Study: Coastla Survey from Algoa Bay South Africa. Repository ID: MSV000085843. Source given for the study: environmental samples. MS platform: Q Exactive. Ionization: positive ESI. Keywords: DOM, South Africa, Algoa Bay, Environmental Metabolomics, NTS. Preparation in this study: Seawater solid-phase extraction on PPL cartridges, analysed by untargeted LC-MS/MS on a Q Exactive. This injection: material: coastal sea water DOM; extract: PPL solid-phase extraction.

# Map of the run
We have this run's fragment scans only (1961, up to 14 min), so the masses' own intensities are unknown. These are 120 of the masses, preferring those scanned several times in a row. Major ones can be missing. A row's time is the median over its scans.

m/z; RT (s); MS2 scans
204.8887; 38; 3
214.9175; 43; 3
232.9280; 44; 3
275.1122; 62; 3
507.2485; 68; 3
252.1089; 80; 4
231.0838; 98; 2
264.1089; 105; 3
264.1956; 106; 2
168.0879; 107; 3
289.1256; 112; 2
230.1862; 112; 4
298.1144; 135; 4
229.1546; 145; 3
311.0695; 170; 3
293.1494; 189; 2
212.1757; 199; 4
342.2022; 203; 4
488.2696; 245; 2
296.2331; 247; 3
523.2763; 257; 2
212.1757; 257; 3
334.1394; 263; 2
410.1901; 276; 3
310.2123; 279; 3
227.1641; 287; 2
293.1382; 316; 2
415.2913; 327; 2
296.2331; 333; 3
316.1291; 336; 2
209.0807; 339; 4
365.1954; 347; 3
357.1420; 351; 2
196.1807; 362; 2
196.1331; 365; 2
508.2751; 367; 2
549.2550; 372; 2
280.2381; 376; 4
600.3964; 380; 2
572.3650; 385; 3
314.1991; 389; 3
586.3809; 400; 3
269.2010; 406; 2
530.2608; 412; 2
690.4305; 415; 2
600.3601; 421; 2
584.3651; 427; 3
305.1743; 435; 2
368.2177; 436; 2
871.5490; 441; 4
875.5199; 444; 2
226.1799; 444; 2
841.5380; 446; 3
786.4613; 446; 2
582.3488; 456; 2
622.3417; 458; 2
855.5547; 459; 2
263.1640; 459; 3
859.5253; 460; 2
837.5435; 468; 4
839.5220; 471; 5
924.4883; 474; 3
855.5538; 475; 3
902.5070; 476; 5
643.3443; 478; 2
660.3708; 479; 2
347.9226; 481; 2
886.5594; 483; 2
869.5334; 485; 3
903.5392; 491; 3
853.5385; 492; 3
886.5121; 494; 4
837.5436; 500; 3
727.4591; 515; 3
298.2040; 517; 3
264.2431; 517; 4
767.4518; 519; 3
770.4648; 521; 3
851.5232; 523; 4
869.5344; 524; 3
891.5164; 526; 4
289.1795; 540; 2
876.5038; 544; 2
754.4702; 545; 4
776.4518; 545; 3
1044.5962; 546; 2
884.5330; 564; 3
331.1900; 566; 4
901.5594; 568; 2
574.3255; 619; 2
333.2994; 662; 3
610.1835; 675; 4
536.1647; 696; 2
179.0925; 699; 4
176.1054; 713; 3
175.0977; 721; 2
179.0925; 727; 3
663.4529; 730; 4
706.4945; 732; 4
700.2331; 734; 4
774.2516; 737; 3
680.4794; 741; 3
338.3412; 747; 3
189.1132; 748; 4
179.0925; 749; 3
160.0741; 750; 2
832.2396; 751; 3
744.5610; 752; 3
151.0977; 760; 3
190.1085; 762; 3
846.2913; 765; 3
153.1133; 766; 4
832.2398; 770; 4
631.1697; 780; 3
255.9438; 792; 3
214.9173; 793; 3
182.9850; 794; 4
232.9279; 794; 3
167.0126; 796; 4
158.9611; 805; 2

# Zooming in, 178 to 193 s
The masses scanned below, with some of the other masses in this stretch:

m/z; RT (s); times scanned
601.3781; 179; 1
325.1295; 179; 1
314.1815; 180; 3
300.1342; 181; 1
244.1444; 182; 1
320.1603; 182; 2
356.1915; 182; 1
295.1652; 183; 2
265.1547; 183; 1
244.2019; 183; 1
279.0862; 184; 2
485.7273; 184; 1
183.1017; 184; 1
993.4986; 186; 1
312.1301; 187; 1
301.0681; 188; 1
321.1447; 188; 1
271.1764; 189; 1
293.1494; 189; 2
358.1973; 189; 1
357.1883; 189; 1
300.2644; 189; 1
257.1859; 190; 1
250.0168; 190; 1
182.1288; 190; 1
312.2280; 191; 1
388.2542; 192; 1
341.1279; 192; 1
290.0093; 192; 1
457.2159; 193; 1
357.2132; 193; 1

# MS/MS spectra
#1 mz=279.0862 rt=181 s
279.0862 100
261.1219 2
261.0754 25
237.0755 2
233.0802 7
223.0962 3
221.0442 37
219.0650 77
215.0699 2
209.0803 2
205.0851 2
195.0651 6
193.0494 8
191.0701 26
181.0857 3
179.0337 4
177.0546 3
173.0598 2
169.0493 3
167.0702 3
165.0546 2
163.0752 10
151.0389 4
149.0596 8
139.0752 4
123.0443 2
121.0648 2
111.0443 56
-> The ion is C14H15O6+. Estimated probability 1.00.
Peak assignments: m/z 279.0862 C14H15O6+ precursor | m/z 261.0754 C14H13O5+ (H2O lost) | m/z 221.0442 C11H9O5+ (C3H6O lost) | m/z 219.0650 C12H11O4+ (C2H4O2 lost) | m/z 195.0651 C10H11O4+ (C4H4O2 lost) | m/z 193.0494 C10H9O4+ (C4H6O2 lost) | m/z 191.0701 C11H11O3+ (C3H4O3 lost) | m/z 179.0337 C9H7O4+ | m/z 177.0546 C10H9O3+ | m/z 163.0752 C10H11O2+ | m/z 151.0389 C8H7O3+ | m/z 149.0596 C9H9O2+ | m/z 139.0752 C8H11O2+ | m/z 111.0443 C6H7O2+

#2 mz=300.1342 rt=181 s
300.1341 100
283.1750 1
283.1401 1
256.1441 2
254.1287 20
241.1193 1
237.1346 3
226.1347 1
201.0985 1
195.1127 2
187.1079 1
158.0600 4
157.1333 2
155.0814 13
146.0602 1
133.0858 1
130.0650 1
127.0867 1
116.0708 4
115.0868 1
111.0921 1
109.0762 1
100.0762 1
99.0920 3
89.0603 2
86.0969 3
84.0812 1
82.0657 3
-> Best ion formula, uncertain: C16H18N3O3+. Estimated probability 0.54.
Peak assignments: m/z 300.1341 C16H18N3O3+ precursor | m/z 256.1441 C15H18N3O+ (CO2 lost) | m/z 254.1287 C15H16N3O+ (CH2O2 lost) | m/z 226.1347 C14H16N3+ (C2H2O3 lost) | m/z 195.1127 C10H15N2O2+ | m/z 158.0600 C10H8NO+ | m/z 155.0814 C7H11N2O2+ | m/z 130.0650 C9H8N+ | m/z 127.0867 C6H11N2O+ | m/z 116.0708 C5H10NO2+ | m/z 115.0868 C5H11N2O+ | m/z 111.0921 C6H11N2+ | m/z 100.0762 C5H10NO+ | m/z 99.0920 C5H11N2+ | m/z 86.0969 C5H12N+ | m/z 82.0657 C5H8N+
Structure candidates for C16H17N3O3 [M+H]+, most likely first: O=C1C2CC3(O)c4ccccc4NC3N2C(=O)C2CCCN12, p=0.42 | other, p=0.58

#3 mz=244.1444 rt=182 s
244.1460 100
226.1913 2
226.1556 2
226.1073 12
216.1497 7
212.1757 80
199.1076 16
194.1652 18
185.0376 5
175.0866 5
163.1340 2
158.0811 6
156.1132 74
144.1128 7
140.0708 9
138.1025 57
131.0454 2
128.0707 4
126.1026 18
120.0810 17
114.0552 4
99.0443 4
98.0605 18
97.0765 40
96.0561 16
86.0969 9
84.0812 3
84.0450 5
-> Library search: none. No formula scored well. Low-mass fragments fit 138.1025 C7H12N3+, 126.1026 C6H12N3+, 120.0810 C8H10N+, 98.0605 C5H8NO+, 97.0765 C5H9N2+, 96.0561 C4H6N3+, 86.0969 C5H12N+, 84.0450 C4H6NO+.

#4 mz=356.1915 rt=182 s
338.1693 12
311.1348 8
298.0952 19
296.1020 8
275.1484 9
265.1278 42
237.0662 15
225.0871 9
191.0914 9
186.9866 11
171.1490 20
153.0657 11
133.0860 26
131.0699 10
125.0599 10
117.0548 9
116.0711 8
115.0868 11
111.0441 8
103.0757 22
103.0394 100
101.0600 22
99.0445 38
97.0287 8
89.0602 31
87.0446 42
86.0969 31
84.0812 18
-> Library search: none. No formula scored well. Low-mass fragments fit 133.0860 C6H13O3+, 125.0599 C7H9O2+, 117.0548 C5H9O3+, 116.0711 C5H10NO2+, 115.0868 C5H11N2O+, 111.0441 C6H7O2+, 103.0757 C5H11O2+, 103.0394 C4H7O3+, 101.0600 C5H9O2+, 99.0445 C5H7O2+, 97.0287 C5H5O2+, 89.0602 C4H9O2+, 87.0446 C4H7O2+, 86.0969 C5H12N+, 84.0812 C5H10N+.

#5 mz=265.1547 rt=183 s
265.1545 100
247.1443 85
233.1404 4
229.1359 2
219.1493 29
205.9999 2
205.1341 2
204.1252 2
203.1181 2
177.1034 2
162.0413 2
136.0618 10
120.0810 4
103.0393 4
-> Likely formula C14H20N2O3 ([M+H]+, ion C14H21N2O3+). Estimated probability 0.92.
Peak assignments: m/z 265.1545 C14H21N2O3+ precursor | m/z 247.1443 C14H19N2O2+ (H2O lost) | m/z 219.1493 C13H19N2O+ (CH2O2 lost) | m/z 120.0810 C8H10N+ | m/z 103.0393 C4H7O3+

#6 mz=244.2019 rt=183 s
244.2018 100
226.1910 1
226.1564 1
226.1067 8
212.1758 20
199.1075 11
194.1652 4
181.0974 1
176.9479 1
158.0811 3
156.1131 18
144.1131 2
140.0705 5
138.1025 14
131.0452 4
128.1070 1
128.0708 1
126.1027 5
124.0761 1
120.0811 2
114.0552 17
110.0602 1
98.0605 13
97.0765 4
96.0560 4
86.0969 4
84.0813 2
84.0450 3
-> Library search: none. Candidate ion formulas, none certain: C12H26N3O2+ 0.80. The first would be C12H25N3O2 as [M+H]+. Under C12H26N3O2+: peaks explained: 226.1910 C12H24N3O+, 212.1758 C11H22N3O+, 194.1652 C11H20N3+, 156.1131 C7H14N3O+, 144.1131 C6H14N3O+, 128.0708 C6H10NO2+, 126.1027 C6H12N3+, 124.0761 C7H10NO+, 120.0811 C8H10N+, 114.0552 C5H8NO2+, 110.0602 C6H8NO+, 98.0605 C5H8NO+, 97.0765 C5H9N2+, 96.0560 C4H6N3+, 86.0969 C5H12N+, 84.0813 C5H10N+, 84.0450 C4H6NO+. Losses from the precursor: CH4O to 212.1758.

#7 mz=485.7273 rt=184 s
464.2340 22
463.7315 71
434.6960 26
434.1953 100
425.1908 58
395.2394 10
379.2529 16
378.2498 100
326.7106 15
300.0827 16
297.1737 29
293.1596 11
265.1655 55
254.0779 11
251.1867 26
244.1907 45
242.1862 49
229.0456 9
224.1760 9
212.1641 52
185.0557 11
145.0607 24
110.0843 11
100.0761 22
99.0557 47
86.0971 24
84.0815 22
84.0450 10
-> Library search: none. No formula scored well. Low-mass fragments fit 145.0607 C5H9N2O3+, 100.0761 C5H10NO+, 99.0557 C4H7N2O+, 86.0971 C5H12N+, 84.0815 C5H10N+, 84.0450 C4H6NO+.

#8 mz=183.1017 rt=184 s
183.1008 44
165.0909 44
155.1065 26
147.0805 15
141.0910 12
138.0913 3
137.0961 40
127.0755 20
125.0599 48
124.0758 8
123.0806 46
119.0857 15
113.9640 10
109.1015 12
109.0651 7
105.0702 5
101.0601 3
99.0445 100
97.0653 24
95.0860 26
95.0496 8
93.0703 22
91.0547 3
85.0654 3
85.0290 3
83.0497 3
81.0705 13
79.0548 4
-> The ion is C10H15O3+. Estimated probability 1.00.
Peak assignments: m/z 183.1008 C10H15O3+ precursor | m/z 165.0909 C10H13O2+ (H2O lost) | m/z 155.1065 C9H15O2+ (CO lost) | m/z 147.0805 C10H11O+ (2 H2O lost) | m/z 141.0910 C8H13O2+ (C2H2O lost) | m/z 137.0961 C9H13O+ (CH2O2 lost) | m/z 127.0755 C7H11O2+ (C3H4O lost) | m/z 125.0599 C7H9O2+ (C3H6O lost) | m/z 123.0806 C8H11O+ (C2H4O2 lost) | m/z 119.0857 C9H11+ (CH2O2 + H2O lost) | m/z 109.1015 C8H13+ (C2H2O3 lost) | m/z 109.0651 C7H9O+ (C3H6O2 lost) | m/z 105.0702 C8H9+ (C2H6O3 lost) | m/z 99.0445 C5H7O2+ (C5H8O lost) | m/z 97.0653 C6H9O+ (C4H6O2 lost) | m/z 95.0860 C7H11+ (C3H4O3 lost) | m/z 95.0496 C6H7O+ (C4H8O2 lost) | m/z 93.0703 C7H9+ (C3H6O3 lost) | m/z 81.0705 C6H9+ | m/z 79.0548 C6H7+

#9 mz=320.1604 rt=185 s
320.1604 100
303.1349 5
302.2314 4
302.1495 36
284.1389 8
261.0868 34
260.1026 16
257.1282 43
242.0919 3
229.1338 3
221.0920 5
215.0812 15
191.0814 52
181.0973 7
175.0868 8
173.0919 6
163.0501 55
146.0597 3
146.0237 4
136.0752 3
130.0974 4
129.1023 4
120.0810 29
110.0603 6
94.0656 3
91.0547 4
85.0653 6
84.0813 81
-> Likely formula C16H21N3O4 ([M+H]+, ion C16H22N3O4+). Estimated probability 0.86.
Peak assignments: m/z 320.1604 C16H22N3O4+ precursor | m/z 303.1349 C16H19N2O4+ (NH3 lost) | m/z 261.0868 C13H13N2O4+ (C3H9N lost) | m/z 260.1026 C13H14N3O3+ (C3H8O lost) | m/z 257.1282 C15H17N2O2+ (CH5NO2 lost) | m/z 221.0920 C11H13N2O3+ (C5H9NO lost) | m/z 215.0812 C12H11N2O2+ | m/z 191.0814 C10H11N2O2+ | m/z 181.0973 C9H13N2O2+ | m/z 175.0868 C10H11N2O+ | m/z 173.0919 C7H13N2O3+ | m/z 163.0501 C8H7N2O2+ | m/z 146.0597 C9H8NO+ | m/z 136.0752 C8H10NO+ | m/z 130.0974 C5H12N3O+ | m/z 129.1023 C6H13N2O+ | m/z 120.0810 C8H10N+ | m/z 110.0603 C6H8NO+ | m/z 94.0656 C6H8N+ | m/z 91.0547 C7H7+ | m/z 85.0653 C5H9O+ | m/z 84.0813 C5H10N+
Structure candidates for C16H21N3O4 [M+H]+, most likely first: NCCCCC(C(=O)O)N1C(=O)NC(Cc2ccccc2)C1=O (in silico), p=0.10 | other, p=0.90

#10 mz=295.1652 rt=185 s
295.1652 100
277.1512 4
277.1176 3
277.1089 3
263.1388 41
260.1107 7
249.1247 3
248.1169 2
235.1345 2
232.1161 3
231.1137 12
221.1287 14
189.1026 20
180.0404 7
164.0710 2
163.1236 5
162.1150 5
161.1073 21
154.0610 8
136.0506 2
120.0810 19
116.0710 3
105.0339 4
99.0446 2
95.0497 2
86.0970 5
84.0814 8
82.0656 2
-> Best ion formula, uncertain: C15H23N2O4+. Estimated probability 0.65.
Peak assignments: m/z 295.1652 C15H23N2O4+ precursor | m/z 263.1388 C14H19N2O3+ (CH4O lost) | m/z 249.1247 C13H17N2O3+ (C2H6O lost) | m/z 231.1137 C13H15N2O2+ | m/z 221.1287 C12H17N2O2+ (C3H6O2 lost) | m/z 189.1026 C11H13N2O+ | m/z 164.0710 C9H10NO2+ | m/z 163.1236 C10H15N2+ | m/z 162.1150 C10H14N2+• | m/z 161.1073 C10H13N2+ | m/z 120.0810 C8H10N+ | m/z 116.0710 C5H10NO2+ | m/z 105.0339 C7H5O+ | m/z 99.0446 C5H7O2+ | m/z 95.0497 C6H7O+ | m/z 86.0970 C5H12N+ | m/z 84.0814 C5H10N+ | m/z 82.0656 C5H8N+

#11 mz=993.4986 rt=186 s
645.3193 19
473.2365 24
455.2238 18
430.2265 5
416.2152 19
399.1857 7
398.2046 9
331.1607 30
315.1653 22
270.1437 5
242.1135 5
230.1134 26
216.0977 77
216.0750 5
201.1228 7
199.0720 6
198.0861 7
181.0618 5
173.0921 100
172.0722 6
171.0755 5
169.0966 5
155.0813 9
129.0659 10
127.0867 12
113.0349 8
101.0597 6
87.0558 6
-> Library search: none. No formula scored well. Low-mass fragments fit 173.0921 C7H13N2O3+, 172.0722 C6H10N3O3+, 129.0659 C5H9N2O2+, 127.0867 C6H11N2O+, 113.0349 C4H5N2O2+, 101.0597 C5H9O2+, 87.0558 C3H7N2O+.

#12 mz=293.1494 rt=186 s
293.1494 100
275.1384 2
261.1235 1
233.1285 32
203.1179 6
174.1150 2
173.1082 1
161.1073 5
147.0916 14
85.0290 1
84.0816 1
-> The ion is C15H21N2O4+. Estimated probability 0.96.
Peak assignments: m/z 293.1494 C15H21N2O4+ precursor | m/z 233.1285 C13H17N2O2+ (C2H4O2 lost) | m/z 203.1179 C12H15N2O+ (C3H6O3 lost) | m/z 161.1073 C10H13N2+ | m/z 147.0916 C9H11N2+

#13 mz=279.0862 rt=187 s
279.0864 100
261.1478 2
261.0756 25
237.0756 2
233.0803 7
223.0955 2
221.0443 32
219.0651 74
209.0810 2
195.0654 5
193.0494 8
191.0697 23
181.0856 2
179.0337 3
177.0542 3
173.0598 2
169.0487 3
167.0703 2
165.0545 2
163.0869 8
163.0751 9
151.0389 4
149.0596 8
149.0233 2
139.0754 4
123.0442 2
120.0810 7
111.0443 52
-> Likely formula C14H14O6 ([M+H]+, ion C14H15O6+). Estimated probability 0.94.
Peak assignments: m/z 279.0864 C14H15O6+ precursor | m/z 261.0756 C14H13O5+ (H2O lost) | m/z 221.0443 C11H9O5+ (C3H6O lost) | m/z 219.0651 C12H11O4+ (C2H4O2 lost) | m/z 195.0654 C10H11O4+ (C4H4O2 lost) | m/z 193.0494 C10H9O4+ (C4H6O2 lost) | m/z 179.0337 C9H7O4+ | m/z 177.0542 C10H9O3+ | m/z 163.0751 C10H11O2+ | m/z 151.0389 C8H7O3+ | m/z 149.0596 C9H9O2+ | m/z 139.0754 C8H11O2+ | m/z 111.0443 C6H7O2+

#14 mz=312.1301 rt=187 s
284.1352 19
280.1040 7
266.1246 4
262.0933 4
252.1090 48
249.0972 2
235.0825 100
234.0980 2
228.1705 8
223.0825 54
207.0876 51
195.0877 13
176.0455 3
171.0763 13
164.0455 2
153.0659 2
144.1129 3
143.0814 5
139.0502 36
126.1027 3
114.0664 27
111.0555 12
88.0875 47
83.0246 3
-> Likely formula C12H17N5O5 ([M+H]+, ion C12H18N5O5+). Estimated probability 0.87.
Peak assignments: m/z 284.1352 C11H18N5O4+ (CO lost) | m/z 280.1040 C11H14N5O4+ (CH4O lost) | m/z 262.0933 C11H12N5O3+ | m/z 252.1090 C10H14N5O3+ (C2H4O2 lost) | m/z 235.0825 C10H11N4O3+ (C2H7NO2 lost) | m/z 223.0825 C9H11N4O3+ (C3H7NO2 lost) | m/z 207.0876 C9H11N4O2+ | m/z 195.0877 C8H11N4O2+ | m/z 171.0763 C7H11N2O3+ | m/z 143.0814 C6H11N2O2+ | m/z 139.0502 C6H7N2O2+ | m/z 114.0664 C4H8N3O+ | m/z 111.0555 C5H7N2O+ | m/z 88.0875 C3H10N3+

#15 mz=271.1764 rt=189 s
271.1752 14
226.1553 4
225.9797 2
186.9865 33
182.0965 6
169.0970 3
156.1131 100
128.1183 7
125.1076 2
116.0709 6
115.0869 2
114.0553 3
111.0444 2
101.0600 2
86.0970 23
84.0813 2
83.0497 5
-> Likely formula C12H22N4O3 ([M+H]+, ion C12H23N4O3+). Estimated probability 0.70. Likely class: Carboxylic acids and derivatives.
Peak assignments: m/z 271.1752 C12H23N4O3+ precursor | m/z 226.1553 C11H20N3O2+ (CH3NO lost) | m/z 156.1131 C7H14N3O+ | m/z 128.1183 C6H14N3+ | m/z 116.0709 C5H10NO2+ | m/z 86.0970 C5H12N+ | m/z 83.0497 C5H7O+

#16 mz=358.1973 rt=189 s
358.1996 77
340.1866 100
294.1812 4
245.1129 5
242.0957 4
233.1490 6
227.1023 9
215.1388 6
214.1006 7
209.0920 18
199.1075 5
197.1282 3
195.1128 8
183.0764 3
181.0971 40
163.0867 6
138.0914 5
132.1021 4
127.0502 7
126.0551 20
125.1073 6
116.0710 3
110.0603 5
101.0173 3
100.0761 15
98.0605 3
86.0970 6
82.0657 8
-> The ion is C16H28N3O6+. Estimated probability 0.99.
Peak assignments: m/z 358.1996 C16H28N3O6+ precursor | m/z 340.1866 C16H26N3O5+ (H2O lost) | m/z 294.1812 C15H24N3O3+ (CH2O2 + H2O lost) | m/z 245.1129 C10H17N2O5+ | m/z 227.1023 C10H15N2O4+ | m/z 215.1388 C10H19N2O3+ | m/z 209.0920 C10H13N2O3+ | m/z 199.1075 C9H15N2O3+ | m/z 195.1128 C10H15N2O2+ | m/z 181.0971 C9H13N2O2+ | m/z 163.0867 C9H11N2O+ | m/z 138.0914 C8H12NO+ | m/z 127.0502 C5H7N2O2+ | m/z 126.0551 C6H8NO2+ | m/z 125.1073 C7H13N2+ | m/z 110.0603 C6H8NO+ | m/z 100.0761 C5H10NO+ | m/z 86.0970 C5H12N+ | m/z 82.0657 C5H8N+

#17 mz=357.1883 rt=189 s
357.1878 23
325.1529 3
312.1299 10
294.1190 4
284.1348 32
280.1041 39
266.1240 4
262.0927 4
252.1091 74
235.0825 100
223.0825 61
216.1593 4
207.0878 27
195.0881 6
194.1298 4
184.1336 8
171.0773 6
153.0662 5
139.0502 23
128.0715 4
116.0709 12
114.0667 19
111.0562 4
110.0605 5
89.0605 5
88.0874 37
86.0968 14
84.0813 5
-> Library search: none. No formula scored well. Low-mass fragments fit 139.0502 C6H7N2O2+, 116.0709 C5H10NO2+, 114.0667 C4H8N3O+, 88.0874 C3H10N3+, 86.0968 C5H12N+, 84.0813 C5H10N+.

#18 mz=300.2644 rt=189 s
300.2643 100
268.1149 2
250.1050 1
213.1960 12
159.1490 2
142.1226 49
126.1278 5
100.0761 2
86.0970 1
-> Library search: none. Candidate ion formulas, none certain: C16H34N3O2+ 0.81. The first would be C16H33N3O2 as [M+H]+. Under C16H34N3O2+: assigned product ions: 213.1960 C12H25N2O+, 159.1490 C8H19N2O+, 142.1226 C8H16NO+, 126.1278 C8H16N+.

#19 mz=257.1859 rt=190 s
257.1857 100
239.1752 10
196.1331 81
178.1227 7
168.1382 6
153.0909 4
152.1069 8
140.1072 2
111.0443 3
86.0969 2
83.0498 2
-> Likely formula C13H24N2O3 ([M+H]+, ion C13H25N2O3+). Estimated probability 0.81.
Peak assignments: m/z 257.1857 C13H25N2O3+ precursor | m/z 239.1752 C13H23N2O2+ (H2O lost) | m/z 196.1331 C11H18NO2+ (C2H7NO lost) | m/z 178.1227 C11H16NO+ | m/z 168.1382 C10H18NO+ (C3H7NO2 lost) | m/z 153.0909 C9H13O2+ | m/z 152.1069 C9H14NO+

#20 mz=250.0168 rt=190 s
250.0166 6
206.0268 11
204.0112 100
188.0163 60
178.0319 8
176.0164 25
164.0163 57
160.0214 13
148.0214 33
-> The ion is C11H8NO4S+. Estimated probability 0.97.
Peak assignments: m/z 250.0166 C11H8NO4S+ precursor | m/z 206.0268 C10H8NO2S+ (CO2 lost) | m/z 204.0112 C10H6NO2S+ (CH2O2 lost) | m/z 188.0163 C10H6NOS+ (CH2O3 lost) | m/z 178.0319 C9H8NOS+ (C2O3 lost) | m/z 176.0164 C9H6NOS+ (C2H2O3 lost) | m/z 164.0163 C8H6NOS+ (C3H2O3 lost) | m/z 160.0214 C9H6NS+ (C2H2O4 lost) | m/z 148.0214 C8H6NS+
Structure candidates for C11H7NO4S [M+H]+, most likely first: O=C1OC(c2nc3ccccc3s2)C(O)=C1O (in silico), p=0.08 | 2-(1,3-benzothiazol-2-yl)but-2-enedioic acid, O=C(O)C=C(C(=O)O)c1nc2ccccc2s1, p=0.08 | other, p=0.84

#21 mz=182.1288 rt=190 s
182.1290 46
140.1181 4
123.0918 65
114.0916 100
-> Likely formula C9H15N3O ([M+H]+, ion C9H16N3O+). Estimated probability 0.97.
Peak assignments: m/z 182.1290 C9H16N3O+ precursor | m/z 123.0918 C7H11N2+ (C2H5NO lost) | m/z 114.0916 C6H12NO+ (C3H4N2 lost)
Structure candidates for C9H15N3O [M+H]+, most likely first: CC(=O)NCCCCn1cccn1 (in silico), p=0.15 | N-(4-imidazol-1-ylbutyl)acetamide, CC(=O)NCCCCn1ccnc1, p=0.11 | other, p=0.74

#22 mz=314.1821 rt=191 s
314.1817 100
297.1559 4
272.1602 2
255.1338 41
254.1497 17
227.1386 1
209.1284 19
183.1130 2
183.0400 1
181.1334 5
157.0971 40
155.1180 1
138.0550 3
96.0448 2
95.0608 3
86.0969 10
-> Formula only (level 4): C13H23N5O4, [M+H]+.
Peak assignments: m/z 314.1817 C13H24N5O4+ precursor | m/z 297.1559 C13H21N4O4+ (NH3 lost) | m/z 272.1602 C12H22N3O4+ (CH2N2 lost) | m/z 255.1338 C12H19N2O4+ (CH5N3 lost) | m/z 254.1497 C12H20N3O3+ (CH4N2O lost) | m/z 209.1284 C11H17N2O2+ | m/z 183.1130 C9H15N2O2+ | m/z 181.1334 C10H17N2O+ | m/z 157.0971 C7H13N2O2+ | m/z 138.0550 C7H8NO2+ | m/z 96.0448 C5H6NO+ | m/z 95.0608 C5H7N2+ | m/z 86.0969 C5H12N+

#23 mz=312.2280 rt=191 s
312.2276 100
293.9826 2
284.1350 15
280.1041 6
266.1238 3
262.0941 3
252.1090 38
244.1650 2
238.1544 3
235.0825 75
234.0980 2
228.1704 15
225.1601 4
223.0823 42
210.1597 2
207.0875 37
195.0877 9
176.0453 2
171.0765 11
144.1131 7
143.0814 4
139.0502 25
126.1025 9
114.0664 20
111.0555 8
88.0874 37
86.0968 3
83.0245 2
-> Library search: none. No formula scored well. Low-mass fragments fit 171.0765 C7H11N2O3+, 144.1131 C6H14N3O+, 143.0814 C6H11N2O2+, 139.0502 C6H7N2O2+, 126.1025 C6H12N3+, 114.0664 C4H8N3O+, 111.0555 C5H7N2O+, 88.0874 C3H10N3+.

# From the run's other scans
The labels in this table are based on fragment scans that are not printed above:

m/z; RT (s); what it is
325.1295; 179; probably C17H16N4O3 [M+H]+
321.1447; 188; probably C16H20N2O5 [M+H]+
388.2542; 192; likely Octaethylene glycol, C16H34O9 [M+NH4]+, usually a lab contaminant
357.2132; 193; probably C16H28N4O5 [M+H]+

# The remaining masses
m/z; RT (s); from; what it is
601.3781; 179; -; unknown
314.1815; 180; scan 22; probably C13H23N5O4 [M+H]+
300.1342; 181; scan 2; tentatively C16H18N3O3+
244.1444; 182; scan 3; unknown
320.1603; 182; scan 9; probably C16H21N3O4 [M+H]+
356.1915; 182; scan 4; unknown
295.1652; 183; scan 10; tentatively C15H23N2O4+
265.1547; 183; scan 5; probably C14H20N2O3 [M+H]+
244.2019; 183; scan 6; unknown
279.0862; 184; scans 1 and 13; probably C14H14O6 [M+H]+
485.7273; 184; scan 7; unknown
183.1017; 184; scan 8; C10H15O3+
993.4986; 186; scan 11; unknown
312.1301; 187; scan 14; probably C12H17N5O5 [M+H]+
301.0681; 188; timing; probably [M+Na]+ of the molecule that gives 279.0862 (C14H14O6)
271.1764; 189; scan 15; probably C12H22N4O3 [M+H]+
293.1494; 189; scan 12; C15H21N2O4+
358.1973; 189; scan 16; C16H28N3O6+
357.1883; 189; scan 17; unknown
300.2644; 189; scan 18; unknown
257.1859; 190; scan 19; probably C13H24N2O3 [M+H]+
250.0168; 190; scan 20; C11H8NO4S+
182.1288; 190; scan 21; probably C9H15N3O [M+H]+
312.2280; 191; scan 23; unknown
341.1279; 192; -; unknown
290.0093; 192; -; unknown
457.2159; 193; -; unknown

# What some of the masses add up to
- At 184 s, 2 masses probably come from one molecule, C14H14O6: 279.0862 [M+H]+ and 301.0681 [M+Na]+.